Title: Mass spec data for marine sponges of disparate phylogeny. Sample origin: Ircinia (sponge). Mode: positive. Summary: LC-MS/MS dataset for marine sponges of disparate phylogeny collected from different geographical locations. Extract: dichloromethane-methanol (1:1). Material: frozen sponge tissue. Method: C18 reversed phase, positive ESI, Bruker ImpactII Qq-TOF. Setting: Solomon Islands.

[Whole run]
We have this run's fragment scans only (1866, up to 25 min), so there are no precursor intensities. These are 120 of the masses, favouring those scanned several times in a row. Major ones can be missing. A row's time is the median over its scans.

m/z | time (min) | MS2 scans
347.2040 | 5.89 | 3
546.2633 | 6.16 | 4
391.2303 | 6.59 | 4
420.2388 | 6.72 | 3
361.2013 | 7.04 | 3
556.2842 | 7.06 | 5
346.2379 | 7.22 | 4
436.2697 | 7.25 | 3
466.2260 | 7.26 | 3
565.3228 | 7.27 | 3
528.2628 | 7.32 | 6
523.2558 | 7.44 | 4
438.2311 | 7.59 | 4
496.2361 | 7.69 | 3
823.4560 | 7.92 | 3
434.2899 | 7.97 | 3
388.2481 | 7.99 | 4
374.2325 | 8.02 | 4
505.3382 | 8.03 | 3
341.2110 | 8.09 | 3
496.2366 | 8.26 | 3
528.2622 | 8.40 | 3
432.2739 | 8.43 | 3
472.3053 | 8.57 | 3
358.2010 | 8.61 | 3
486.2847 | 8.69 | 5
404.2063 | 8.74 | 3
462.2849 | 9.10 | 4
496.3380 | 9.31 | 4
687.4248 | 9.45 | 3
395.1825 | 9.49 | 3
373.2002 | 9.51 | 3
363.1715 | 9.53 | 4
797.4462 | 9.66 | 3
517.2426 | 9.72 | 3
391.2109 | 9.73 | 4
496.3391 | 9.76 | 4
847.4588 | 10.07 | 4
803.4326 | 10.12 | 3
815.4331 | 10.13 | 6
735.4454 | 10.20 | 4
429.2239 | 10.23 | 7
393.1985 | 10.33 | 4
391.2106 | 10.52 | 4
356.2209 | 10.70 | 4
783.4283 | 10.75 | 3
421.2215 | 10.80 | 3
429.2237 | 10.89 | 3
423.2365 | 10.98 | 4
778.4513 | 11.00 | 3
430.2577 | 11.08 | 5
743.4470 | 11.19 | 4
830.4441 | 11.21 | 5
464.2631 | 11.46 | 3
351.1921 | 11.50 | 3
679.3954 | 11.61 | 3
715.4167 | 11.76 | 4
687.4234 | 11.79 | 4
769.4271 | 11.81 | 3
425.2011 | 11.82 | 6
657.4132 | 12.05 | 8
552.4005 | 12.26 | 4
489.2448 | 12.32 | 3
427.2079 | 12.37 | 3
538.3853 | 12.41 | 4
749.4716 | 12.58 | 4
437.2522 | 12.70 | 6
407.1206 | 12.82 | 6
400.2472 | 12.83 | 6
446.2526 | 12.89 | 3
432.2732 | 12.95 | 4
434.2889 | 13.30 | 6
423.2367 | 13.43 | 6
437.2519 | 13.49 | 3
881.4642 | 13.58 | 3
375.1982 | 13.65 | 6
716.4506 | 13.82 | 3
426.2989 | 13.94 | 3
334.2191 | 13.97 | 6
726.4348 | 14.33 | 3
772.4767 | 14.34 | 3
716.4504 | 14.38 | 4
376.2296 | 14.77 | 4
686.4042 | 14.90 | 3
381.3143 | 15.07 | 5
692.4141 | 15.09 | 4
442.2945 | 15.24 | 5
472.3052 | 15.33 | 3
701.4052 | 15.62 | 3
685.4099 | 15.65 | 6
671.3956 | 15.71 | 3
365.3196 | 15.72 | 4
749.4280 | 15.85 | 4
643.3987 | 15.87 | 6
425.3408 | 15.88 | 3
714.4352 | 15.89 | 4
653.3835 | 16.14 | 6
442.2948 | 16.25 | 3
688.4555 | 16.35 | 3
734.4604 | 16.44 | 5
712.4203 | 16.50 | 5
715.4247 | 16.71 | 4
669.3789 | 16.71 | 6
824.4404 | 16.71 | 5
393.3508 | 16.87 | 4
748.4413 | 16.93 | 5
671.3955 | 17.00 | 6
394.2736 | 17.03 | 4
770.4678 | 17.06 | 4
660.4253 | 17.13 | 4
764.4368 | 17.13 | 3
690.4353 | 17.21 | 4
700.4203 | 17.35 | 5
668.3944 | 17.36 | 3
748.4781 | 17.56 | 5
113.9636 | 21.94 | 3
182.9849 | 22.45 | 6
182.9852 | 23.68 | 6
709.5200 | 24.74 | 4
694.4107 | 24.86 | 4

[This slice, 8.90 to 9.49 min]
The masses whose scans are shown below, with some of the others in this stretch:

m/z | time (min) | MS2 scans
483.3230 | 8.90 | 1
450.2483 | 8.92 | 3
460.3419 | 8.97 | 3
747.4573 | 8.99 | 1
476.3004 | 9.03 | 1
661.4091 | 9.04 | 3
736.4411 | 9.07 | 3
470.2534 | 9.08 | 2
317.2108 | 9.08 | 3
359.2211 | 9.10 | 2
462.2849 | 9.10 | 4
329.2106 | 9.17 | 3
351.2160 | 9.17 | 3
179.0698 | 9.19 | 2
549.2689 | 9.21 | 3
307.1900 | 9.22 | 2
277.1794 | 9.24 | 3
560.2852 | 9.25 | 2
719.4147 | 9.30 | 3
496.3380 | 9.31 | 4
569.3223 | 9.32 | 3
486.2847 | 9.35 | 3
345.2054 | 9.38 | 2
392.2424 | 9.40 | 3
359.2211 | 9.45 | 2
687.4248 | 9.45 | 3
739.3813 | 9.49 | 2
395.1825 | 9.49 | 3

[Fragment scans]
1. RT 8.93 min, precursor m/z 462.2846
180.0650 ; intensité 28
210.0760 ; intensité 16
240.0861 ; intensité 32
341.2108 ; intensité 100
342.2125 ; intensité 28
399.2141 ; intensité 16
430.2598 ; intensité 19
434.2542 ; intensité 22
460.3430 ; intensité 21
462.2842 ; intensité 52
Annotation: Ion formula probably C26H40NO6+. Estimated probability 0.65.
Fragment ions:
  462.2842: C26H40NO6+ precursor
  434.2542: C24H36NO6+ loss of C2H4
  430.2598: C25H36NO5+ loss of CH4O
  399.2141: C24H31O5+
  341.2108: C22H29O3+
  240.0861: C11H14NO5+
  210.0760: C10H12NO4+
  180.0650: C9H10NO3+

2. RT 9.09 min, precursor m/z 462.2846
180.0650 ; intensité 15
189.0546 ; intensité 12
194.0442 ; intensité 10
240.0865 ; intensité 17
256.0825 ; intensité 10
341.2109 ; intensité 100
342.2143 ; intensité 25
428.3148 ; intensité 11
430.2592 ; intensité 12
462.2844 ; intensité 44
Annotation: Ion formula probably C26H40NO6+. Estimated probability 0.65.
Fragment ions:
  462.2844: C26H40NO6+ precursor
  430.2592: C25H36NO5+ loss of CH4O
  341.2109: C22H29O3+
  256.0825: C11H14NO6+
  240.0865: C11H14NO5+
  194.0442: C9H8NO4+
  189.0546: C11H9O3+
  180.0650: C9H10NO3+

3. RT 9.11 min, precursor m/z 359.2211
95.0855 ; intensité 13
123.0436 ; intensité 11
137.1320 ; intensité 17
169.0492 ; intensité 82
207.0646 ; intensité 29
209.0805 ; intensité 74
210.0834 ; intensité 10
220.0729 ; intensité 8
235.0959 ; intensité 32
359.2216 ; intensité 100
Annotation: Ion C22H31O4+, likely [M+H]+ of C22H30O4; structure open. Estimated probability 0.87.
Fragment ions:
  359.2216: C22H31O4+ precursor
  235.0959: C13H15O4+
  209.0805: C11H13O4+
  207.0646: C11H11O4+
  169.0492: C8H9O4+
  123.0436: C7H7O2+
  95.0855: C7H11+

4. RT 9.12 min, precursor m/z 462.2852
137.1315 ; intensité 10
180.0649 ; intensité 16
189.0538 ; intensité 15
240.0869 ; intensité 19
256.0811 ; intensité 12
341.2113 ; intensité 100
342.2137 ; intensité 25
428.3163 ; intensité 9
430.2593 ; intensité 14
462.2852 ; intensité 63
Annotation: Ion formula probably C26H40NO6+. Estimated probability 0.65.
Fragment ions:
  462.2852: C26H40NO6+ precursor
  430.2593: C25H36NO5+ loss of CH4O
  341.2113: C22H29O3+
  256.0811: C11H14NO6+
  240.0869: C11H14NO5+
  189.0538: C11H9O3+
  180.0649: C9H10NO3+

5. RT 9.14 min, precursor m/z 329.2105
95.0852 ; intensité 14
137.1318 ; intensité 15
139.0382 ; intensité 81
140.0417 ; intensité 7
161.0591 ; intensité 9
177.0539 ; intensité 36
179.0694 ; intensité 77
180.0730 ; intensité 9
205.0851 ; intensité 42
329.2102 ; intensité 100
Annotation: The ion is C21H29O3+. Estimated probability 0.97.
Fragment ions:
  329.2102: C21H29O3+ precursor
  205.0851: C12H13O3+
  179.0694: C10H11O3+
  177.0539: C10H9O3+
  161.0591: C10H9O2+
  139.0382: C7H7O3+
  95.0852: C7H11+

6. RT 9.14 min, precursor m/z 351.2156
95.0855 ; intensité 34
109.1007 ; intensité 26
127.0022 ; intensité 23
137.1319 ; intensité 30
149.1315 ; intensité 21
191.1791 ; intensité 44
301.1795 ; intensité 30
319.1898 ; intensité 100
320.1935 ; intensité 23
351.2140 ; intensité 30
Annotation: Ion C20H31O5+, likely [M+H]+ of C20H30O5; structure open. Estimated probability 0.99.
Fragment ions:
  351.2140: C20H31O5+ precursor
  319.1898: C19H27O4+ loss of CH4O
  301.1795: C19H25O3+
  191.1791: C14H23+
  149.1315: C11H17+
  127.0022: C5H3O4+
  109.1007: C8H13+
  95.0855: C7H11+

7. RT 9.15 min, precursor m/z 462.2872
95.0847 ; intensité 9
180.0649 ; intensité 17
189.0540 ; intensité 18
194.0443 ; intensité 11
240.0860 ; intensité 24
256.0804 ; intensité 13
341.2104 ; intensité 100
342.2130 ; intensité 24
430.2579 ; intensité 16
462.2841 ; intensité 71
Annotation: Ion formula probably C26H40NO6+. Estimated probability 0.65.
Fragment ions:
  462.2841: C26H40NO6+ precursor
  430.2579: C25H36NO5+ loss of CH4O
  341.2104: C22H29O3+
  256.0804: C11H14NO6+
  240.0860: C11H14NO5+
  194.0443: C9H8NO4+
  189.0540: C11H9O3+
  180.0649: C9H10NO3+
  95.0847: C7H11+

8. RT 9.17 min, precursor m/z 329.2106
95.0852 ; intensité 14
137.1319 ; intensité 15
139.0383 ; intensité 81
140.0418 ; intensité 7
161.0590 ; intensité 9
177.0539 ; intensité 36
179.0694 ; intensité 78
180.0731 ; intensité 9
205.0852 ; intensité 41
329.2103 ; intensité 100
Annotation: The ion is C21H29O3+. Estimated probability 0.97.
Fragment ions:
  329.2103: C21H29O3+ precursor
  205.0852: C12H13O3+
  179.0694: C10H11O3+
  177.0539: C10H9O3+
  161.0590: C10H9O2+
  139.0383: C7H7O3+
  95.0852: C7H11+

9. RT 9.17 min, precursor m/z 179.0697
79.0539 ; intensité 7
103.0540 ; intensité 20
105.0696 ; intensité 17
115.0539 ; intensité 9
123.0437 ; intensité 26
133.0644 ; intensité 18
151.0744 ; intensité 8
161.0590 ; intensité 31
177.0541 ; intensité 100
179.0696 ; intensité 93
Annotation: The ion is C10H11O3+. Estimated probability 1.00.
Fragment ions:
  179.0696: C10H11O3+ precursor
  161.0590: C10H9O2+ loss of H2O
  151.0744: C9H11O2+ loss of CO
  133.0644: C9H9O+ loss of CH2O2
  123.0437: C7H7O2+ loss of C3H4O
  115.0539: C9H7+ loss of CH2O2 + H2O
  105.0696: C8H9+ loss of C2H2O3
  103.0540: C8H7+ loss of C2H4O3
  79.0539: C6H7+

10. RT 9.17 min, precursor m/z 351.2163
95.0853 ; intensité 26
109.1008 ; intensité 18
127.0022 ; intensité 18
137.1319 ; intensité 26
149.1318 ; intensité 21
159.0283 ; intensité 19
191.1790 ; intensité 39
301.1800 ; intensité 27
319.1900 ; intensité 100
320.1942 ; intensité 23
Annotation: The ion is C20H31O5+. Estimated probability 1.00.
Fragment ions:
  319.1900: C19H27O4+ loss of CH4O
  301.1800: C19H25O3+
  191.1790: C14H23+
  159.0283: C6H7O5+
  149.1318: C11H17+
  127.0022: C5H3O4+
  109.1008: C8H13+
  95.0853: C7H11+

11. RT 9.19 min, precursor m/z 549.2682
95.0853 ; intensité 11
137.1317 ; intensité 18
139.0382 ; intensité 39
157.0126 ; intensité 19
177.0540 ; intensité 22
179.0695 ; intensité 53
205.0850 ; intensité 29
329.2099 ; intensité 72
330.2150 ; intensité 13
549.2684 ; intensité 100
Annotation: Ion formula probably C29H41O10+. Estimated probability 0.79.
Fragment ions:
  549.2684: C29H41O10+ precursor
  329.2099: C21H29O3+
  205.0850: C12H13O3+
  179.0695: C10H11O3+
  177.0540: C10H9O3+
  157.0126: C6H5O5+
  139.0382: C7H7O3+
  95.0853: C7H11+

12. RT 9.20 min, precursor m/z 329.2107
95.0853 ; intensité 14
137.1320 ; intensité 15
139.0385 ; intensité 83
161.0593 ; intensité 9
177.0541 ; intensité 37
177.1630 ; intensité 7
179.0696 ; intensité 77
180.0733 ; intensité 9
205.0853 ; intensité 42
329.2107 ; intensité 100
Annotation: The ion is C21H29O3+. Estimated probability 0.97.
Fragment ions:
  329.2107: C21H29O3+ precursor
  205.0853: C12H13O3+
  179.0696: C10H11O3+
  177.0541: C10H9O3+
  161.0593: C10H9O2+
  139.0385: C7H7O3+
  95.0853: C7H11+

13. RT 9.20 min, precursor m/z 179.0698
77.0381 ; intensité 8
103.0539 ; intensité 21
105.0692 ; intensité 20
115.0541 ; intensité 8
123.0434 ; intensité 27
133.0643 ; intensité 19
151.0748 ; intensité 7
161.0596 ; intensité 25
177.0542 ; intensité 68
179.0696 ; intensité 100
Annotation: The ion is C10H11O3+. Estimated probability 1.00.
Fragment ions:
  179.0696: C10H11O3+ precursor
  161.0596: C10H9O2+ loss of H2O
  151.0748: C9H11O2+ loss of CO
  133.0643: C9H9O+ loss of CH2O2
  123.0434: C7H7O2+ loss of C3H4O
  115.0541: C9H7+ loss of CH2O2 + H2O
  105.0692: C8H9+ loss of C2H2O3
  103.0539: C8H7+ loss of C2H4O3
  77.0381: C6H5+

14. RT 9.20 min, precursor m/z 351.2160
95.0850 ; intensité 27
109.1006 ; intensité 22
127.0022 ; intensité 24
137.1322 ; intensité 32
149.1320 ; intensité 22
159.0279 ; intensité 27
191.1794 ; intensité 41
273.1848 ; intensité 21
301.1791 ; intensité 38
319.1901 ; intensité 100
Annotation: The ion is C20H31O5+. Estimated probability 1.00.
Fragment ions:
  319.1901: C19H27O4+ loss of CH4O
  301.1791: C19H25O3+
  273.1848: C18H25O2+ loss of C2H6O3
  191.1794: C14H23+
  159.0279: C6H7O5+
  149.1320: C11H17+
  127.0022: C5H3O4+
  109.1006: C8H13+
  95.0850: C7H11+

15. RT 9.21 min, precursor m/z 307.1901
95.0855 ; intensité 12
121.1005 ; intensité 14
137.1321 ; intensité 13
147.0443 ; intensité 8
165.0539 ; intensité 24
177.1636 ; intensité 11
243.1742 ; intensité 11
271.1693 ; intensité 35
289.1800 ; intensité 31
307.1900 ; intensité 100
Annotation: The ion is C18H27O4+. Estimated probability 0.98.
Fragment ions:
  307.1900: C18H27O4+ precursor
  289.1800: C18H25O3+ loss of H2O
  271.1693: C18H23O2+ loss of 2 H2O
  243.1742: C17H23O+ loss of CH2O2 + H2O
  165.0539: C9H9O3+
  147.0443: C9H7O2+
  121.1005: C9H13+
  95.0855: C7H11+

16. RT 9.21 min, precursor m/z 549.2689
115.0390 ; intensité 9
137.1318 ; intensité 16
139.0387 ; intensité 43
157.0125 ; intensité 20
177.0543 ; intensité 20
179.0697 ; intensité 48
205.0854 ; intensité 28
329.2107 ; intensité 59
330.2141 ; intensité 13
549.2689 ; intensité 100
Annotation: Ion formula probably C29H41O10+. Estimated probability 0.79.
Fragment ions:
  549.2689: C29H41O10+ precursor
  329.2107: C21H29O3+
  205.0854: C12H13O3+
  179.0697: C10H11O3+
  177.0543: C10H9O3+
  157.0125: C6H5O5+
  139.0387: C7H7O3+
  115.0390: C5H7O3+

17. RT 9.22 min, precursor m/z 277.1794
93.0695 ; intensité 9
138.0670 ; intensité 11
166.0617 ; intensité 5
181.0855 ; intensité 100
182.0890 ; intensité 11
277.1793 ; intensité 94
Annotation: Ion formula probably C17H25O3+. Estimated probability 0.65.
Fragment ions:
  277.1793: C17H25O3+ precursor
  181.0855: C10H13O3+ loss of C7H12
  93.0695: C7H9+

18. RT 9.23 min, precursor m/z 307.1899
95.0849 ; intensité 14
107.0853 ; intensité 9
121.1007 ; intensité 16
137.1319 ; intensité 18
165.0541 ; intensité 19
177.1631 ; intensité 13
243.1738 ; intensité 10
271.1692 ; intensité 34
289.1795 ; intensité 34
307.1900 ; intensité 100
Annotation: The ion is C18H27O4+. Estimated probability 0.99.
Fragment ions:
  307.1900: C18H27O4+ precursor
  289.1795: C18H25O3+ loss of H2O
  271.1692: C18H23O2+ loss of 2 H2O
  243.1738: C17H23O+ loss of CH2O2 + H2O
  165.0541: C9H9O3+
  121.1007: C9H13+
  107.0853: C8H11+
  95.0849: C7H11+

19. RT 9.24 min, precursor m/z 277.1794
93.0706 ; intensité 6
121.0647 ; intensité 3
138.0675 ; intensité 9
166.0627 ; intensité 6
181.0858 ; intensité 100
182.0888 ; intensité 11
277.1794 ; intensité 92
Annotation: Ion formula probably C17H25O3+. Estimated probability 0.65.
Fragment ions:
  277.1794: C17H25O3+ precursor
  181.0858: C10H13O3+ loss of C7H12
  93.0706: C7H9+

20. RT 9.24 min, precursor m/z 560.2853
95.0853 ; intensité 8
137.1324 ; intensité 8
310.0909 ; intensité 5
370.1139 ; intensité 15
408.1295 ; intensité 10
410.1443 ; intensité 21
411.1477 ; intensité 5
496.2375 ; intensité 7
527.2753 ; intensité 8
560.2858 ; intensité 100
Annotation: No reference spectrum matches. No formula scored well. Fragments with one fitting formula: 95.0853 C7H11+.

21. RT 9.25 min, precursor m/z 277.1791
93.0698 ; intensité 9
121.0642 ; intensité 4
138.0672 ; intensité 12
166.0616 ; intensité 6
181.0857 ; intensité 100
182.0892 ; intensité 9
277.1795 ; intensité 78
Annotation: Ion formula probably C17H25O3+. Estimated probability 0.65.
Fragment ions:
  277.1795: C17H25O3+ precursor
  181.0857: C10H13O3+ loss of C7H12
  93.0698: C7H9+

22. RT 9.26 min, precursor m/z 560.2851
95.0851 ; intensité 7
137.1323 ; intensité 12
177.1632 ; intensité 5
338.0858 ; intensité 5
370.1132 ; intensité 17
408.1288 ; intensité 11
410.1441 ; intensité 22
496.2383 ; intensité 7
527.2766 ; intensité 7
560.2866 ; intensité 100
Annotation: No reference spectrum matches. No formula scored well. Fragments with one fitting formula: 95.0851 C7H11+.

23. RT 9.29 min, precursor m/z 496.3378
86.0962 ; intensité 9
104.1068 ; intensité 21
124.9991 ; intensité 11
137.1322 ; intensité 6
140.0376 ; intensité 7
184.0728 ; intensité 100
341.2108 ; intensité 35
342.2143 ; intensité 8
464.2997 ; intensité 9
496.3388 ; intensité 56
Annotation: LPC 16:0, C24H50NO7P, [M+H]+; lysophosphatidylcholine by its class-specific fragments.
Fragment ions:
  496.3388: C24H51NO7P+ precursor
  184.0728: C5H15NO4P+
  124.9991: C2H6O4P+
  104.1068: C5H14NO+
  86.0962: C5H12N+

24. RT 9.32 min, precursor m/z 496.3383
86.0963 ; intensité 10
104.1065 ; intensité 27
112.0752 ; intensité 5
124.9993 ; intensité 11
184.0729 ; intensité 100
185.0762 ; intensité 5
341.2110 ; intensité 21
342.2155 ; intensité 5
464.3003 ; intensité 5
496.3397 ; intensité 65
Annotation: Lipid: LPC 16:0 (C24H50NO7P, [M+H]+). Branching and the place of the chain on the backbone are not determined.
Fragment ions:
  496.3397: C24H51NO7P+ precursor
  184.0729: C5H15NO4P+
  124.9993: C2H6O4P+
  112.0752: C6H10NO+
  104.1065: C5H14NO+
  86.0963: C5H12N+

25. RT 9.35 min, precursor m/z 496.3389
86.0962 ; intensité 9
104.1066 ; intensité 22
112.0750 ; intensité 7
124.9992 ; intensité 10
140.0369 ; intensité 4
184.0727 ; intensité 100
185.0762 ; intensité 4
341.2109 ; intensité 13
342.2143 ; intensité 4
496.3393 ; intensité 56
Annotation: LPC 16:0, C24H50NO7P, [M+H]+; lysophosphatidylcholine by its class-specific fragments. The spectrum gives chain length, not branching or attachment site.
Fragment ions:
  496.3393: C24H51NO7P+ precursor
  184.0727: C5H15NO4P+
  124.9992: C2H6O4P+
  112.0750: C6H10NO+
  104.1066: C5H14NO+
  86.0962: C5H12N+

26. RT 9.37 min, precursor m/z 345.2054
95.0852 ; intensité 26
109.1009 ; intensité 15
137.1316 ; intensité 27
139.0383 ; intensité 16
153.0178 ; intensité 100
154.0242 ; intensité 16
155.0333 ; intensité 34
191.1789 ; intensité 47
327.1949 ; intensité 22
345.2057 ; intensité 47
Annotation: Ion C21H29O4+, likely [M+H]+ of C21H28O4; structure open. Estimated probability 0.85.
Fragment ions:
  345.2057: C21H29O4+ precursor
  327.1949: C21H27O3+ loss of H2O
  191.1789: C14H23+
  155.0333: C7H7O4+
  153.0178: C7H5O4+
  139.0383: C7H7O3+
  109.1009: C8H13+
  95.0852: C7H11+
Ranked candidates for C21H28O4 [M+H]+:
  C=C1CCC2C(C)(C)CCCC2(C)C1CC1=C(O)C(=O)C=C(O)C1=O 10%
  15-Oxopuupehenol, CC1(C)CCCC2(C)C1CCC1(C)Oc3cc(O)c(O)cc3C(=O)C12 5%
  something else 85%

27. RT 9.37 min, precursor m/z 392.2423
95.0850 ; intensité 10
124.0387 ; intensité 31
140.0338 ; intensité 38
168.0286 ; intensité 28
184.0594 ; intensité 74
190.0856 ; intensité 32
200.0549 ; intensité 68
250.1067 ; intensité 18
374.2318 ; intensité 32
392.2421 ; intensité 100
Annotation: Ion C22H34NO5+, likely [M+H]+ of C22H33NO5; structure open. Estimated probability 0.71.
Fragment ions:
  392.2421: C22H34NO5+ precursor
  374.2318: C22H32NO4+ loss of H2O
  250.1067: C13H16NO4+
  200.0549: C8H10NO5+
  190.0856: C11H12NO2+
  184.0594: C8H10NO4+
  168.0286: C7H6NO4+
  140.0338: C6H6NO3+
  124.0387: C6H6NO2+
  95.0850: C7H11+

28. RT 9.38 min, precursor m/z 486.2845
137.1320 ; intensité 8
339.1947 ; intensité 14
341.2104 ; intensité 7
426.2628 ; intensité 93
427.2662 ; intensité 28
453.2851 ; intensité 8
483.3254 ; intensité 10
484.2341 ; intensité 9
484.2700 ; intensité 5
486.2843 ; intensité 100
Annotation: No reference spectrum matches. No formula scored well. Mass differences fit C2H4O2 to 426.2628.

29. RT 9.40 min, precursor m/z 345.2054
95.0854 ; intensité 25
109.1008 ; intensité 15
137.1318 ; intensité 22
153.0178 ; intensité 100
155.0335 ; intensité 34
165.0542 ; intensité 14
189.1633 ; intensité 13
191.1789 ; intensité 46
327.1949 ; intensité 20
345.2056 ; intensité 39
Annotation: The ion is C21H29O4+. Estimated probability 1.00.
Fragment ions:
  345.2056: C21H29O4+ precursor
  327.1949: C21H27O3+ loss of H2O
  191.1789: C14H23+
  189.1633: C14H21+
  165.0542: C9H9O3+
  155.0335: C7H7O4+
  153.0178: C7H5O4+
  109.1008: C8H13+
  95.0854: C7H11+

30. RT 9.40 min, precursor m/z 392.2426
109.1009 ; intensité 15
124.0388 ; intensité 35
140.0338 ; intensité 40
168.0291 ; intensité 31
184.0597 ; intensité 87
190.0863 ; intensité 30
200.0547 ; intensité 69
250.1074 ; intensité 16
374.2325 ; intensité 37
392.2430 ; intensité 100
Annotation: Ion C22H34NO5+, likely [M+H]+ of C22H33NO5; structure open. Estimated probability 0.70.
Fragment ions:
  392.2430: C22H34NO5+ precursor
  374.2325: C22H32NO4+ loss of H2O
  250.1074: C13H16NO4+
  200.0547: C8H10NO5+
  190.0863: C11H12NO2+
  184.0597: C8H10NO4+
  168.0291: C7H6NO4+
  140.0338: C6H6NO3+
  124.0388: C6H6NO2+
  109.1009: C8H13+

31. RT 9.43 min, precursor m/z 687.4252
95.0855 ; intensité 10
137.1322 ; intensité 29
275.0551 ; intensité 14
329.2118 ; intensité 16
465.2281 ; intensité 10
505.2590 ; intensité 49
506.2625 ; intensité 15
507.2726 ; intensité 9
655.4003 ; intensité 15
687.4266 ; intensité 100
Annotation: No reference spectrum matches. Candidate ion formulas, none certain: C43H59O7+, score 0.19. Mass differences fit CH4O to 655.4003. Fragments with one fitting formula: 95.0855 C7H11+.

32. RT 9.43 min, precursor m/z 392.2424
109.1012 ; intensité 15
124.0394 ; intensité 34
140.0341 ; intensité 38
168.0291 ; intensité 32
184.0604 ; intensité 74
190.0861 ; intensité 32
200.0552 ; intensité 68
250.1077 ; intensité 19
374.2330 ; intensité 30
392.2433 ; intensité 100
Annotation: Ion formula probably C22H34NO5+. Estimated probability 0.77.
Fragment ions:
  392.2433: C22H34NO5+ precursor
  374.2330: C22H32NO4+ loss of H2O
  250.1077: C13H16NO4+
  200.0552: C8H10NO5+
  190.0861: C11H12NO2+
  184.0604: C8H10NO4+
  168.0291: C7H6NO4+
  140.0341: C6H6NO3+
  124.0394: C6H6NO2+
  109.1012: C8H13+

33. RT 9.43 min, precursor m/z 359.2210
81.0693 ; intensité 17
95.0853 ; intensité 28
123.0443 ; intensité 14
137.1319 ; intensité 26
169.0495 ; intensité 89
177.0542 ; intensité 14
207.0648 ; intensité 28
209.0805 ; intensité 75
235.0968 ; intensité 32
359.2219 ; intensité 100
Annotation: Ion C22H31O4+, likely [M+H]+ of C22H30O4; structure open. Estimated probability 0.86.
Fragment ions:
  359.2219: C22H31O4+ precursor
  235.0968: C13H15O4+
  209.0805: C11H13O4+
  207.0648: C11H11O4+
  177.0542: C10H9O3+
  169.0495: C8H9O4+
  123.0443: C7H7O2+
  95.0853: C7H11+
  81.0693: C6H9+

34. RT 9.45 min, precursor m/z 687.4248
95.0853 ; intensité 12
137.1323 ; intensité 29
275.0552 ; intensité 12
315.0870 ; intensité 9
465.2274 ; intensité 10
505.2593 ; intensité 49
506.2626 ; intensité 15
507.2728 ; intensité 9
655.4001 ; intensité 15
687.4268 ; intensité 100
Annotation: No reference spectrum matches. Candidate ion formulas, none certain: C43H59O7+, score 0.20. Mass differences fit CH4O to 655.4001. Fragments with one fitting formula: 95.0853 C7H11+.

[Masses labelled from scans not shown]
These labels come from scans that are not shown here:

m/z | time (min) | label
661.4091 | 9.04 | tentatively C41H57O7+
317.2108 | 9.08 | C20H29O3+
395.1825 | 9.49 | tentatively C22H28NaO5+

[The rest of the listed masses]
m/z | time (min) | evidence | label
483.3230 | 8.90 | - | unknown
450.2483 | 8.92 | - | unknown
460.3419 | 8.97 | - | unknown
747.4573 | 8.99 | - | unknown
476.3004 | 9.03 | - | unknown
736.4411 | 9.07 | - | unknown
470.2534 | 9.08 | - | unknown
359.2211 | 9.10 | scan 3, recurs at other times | probably C22H30O4 [M+H]+ (perhaps background, or a peak's tail)
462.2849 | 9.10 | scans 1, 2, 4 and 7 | tentatively C26H40NO6+
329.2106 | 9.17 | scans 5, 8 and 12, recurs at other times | C21H29O3+ (perhaps background, or a peak's tail)
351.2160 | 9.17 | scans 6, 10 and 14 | probably C20H30O5 [M+H]+
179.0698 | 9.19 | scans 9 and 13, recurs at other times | C10H11O3+ (perhaps background, or a peak's tail)
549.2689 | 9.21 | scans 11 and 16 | tentatively C29H41O10+
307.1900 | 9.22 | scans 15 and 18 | C18H27O4+
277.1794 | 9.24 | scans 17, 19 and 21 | tentatively C17H25O3+
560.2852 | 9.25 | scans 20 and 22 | unknown
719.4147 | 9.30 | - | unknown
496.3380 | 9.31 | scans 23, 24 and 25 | LPC 16:0, C24H50NO7P [M+H]+
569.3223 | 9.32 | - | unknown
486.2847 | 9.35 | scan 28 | unknown
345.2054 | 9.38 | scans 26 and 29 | probably C21H28O4 [M+H]+
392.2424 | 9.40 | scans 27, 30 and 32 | probably C22H33NO5 [M+H]+
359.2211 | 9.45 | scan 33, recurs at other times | probably C22H30O4 [M+H]+ (perhaps background, or a peak's tail)
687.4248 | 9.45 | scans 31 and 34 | unknown
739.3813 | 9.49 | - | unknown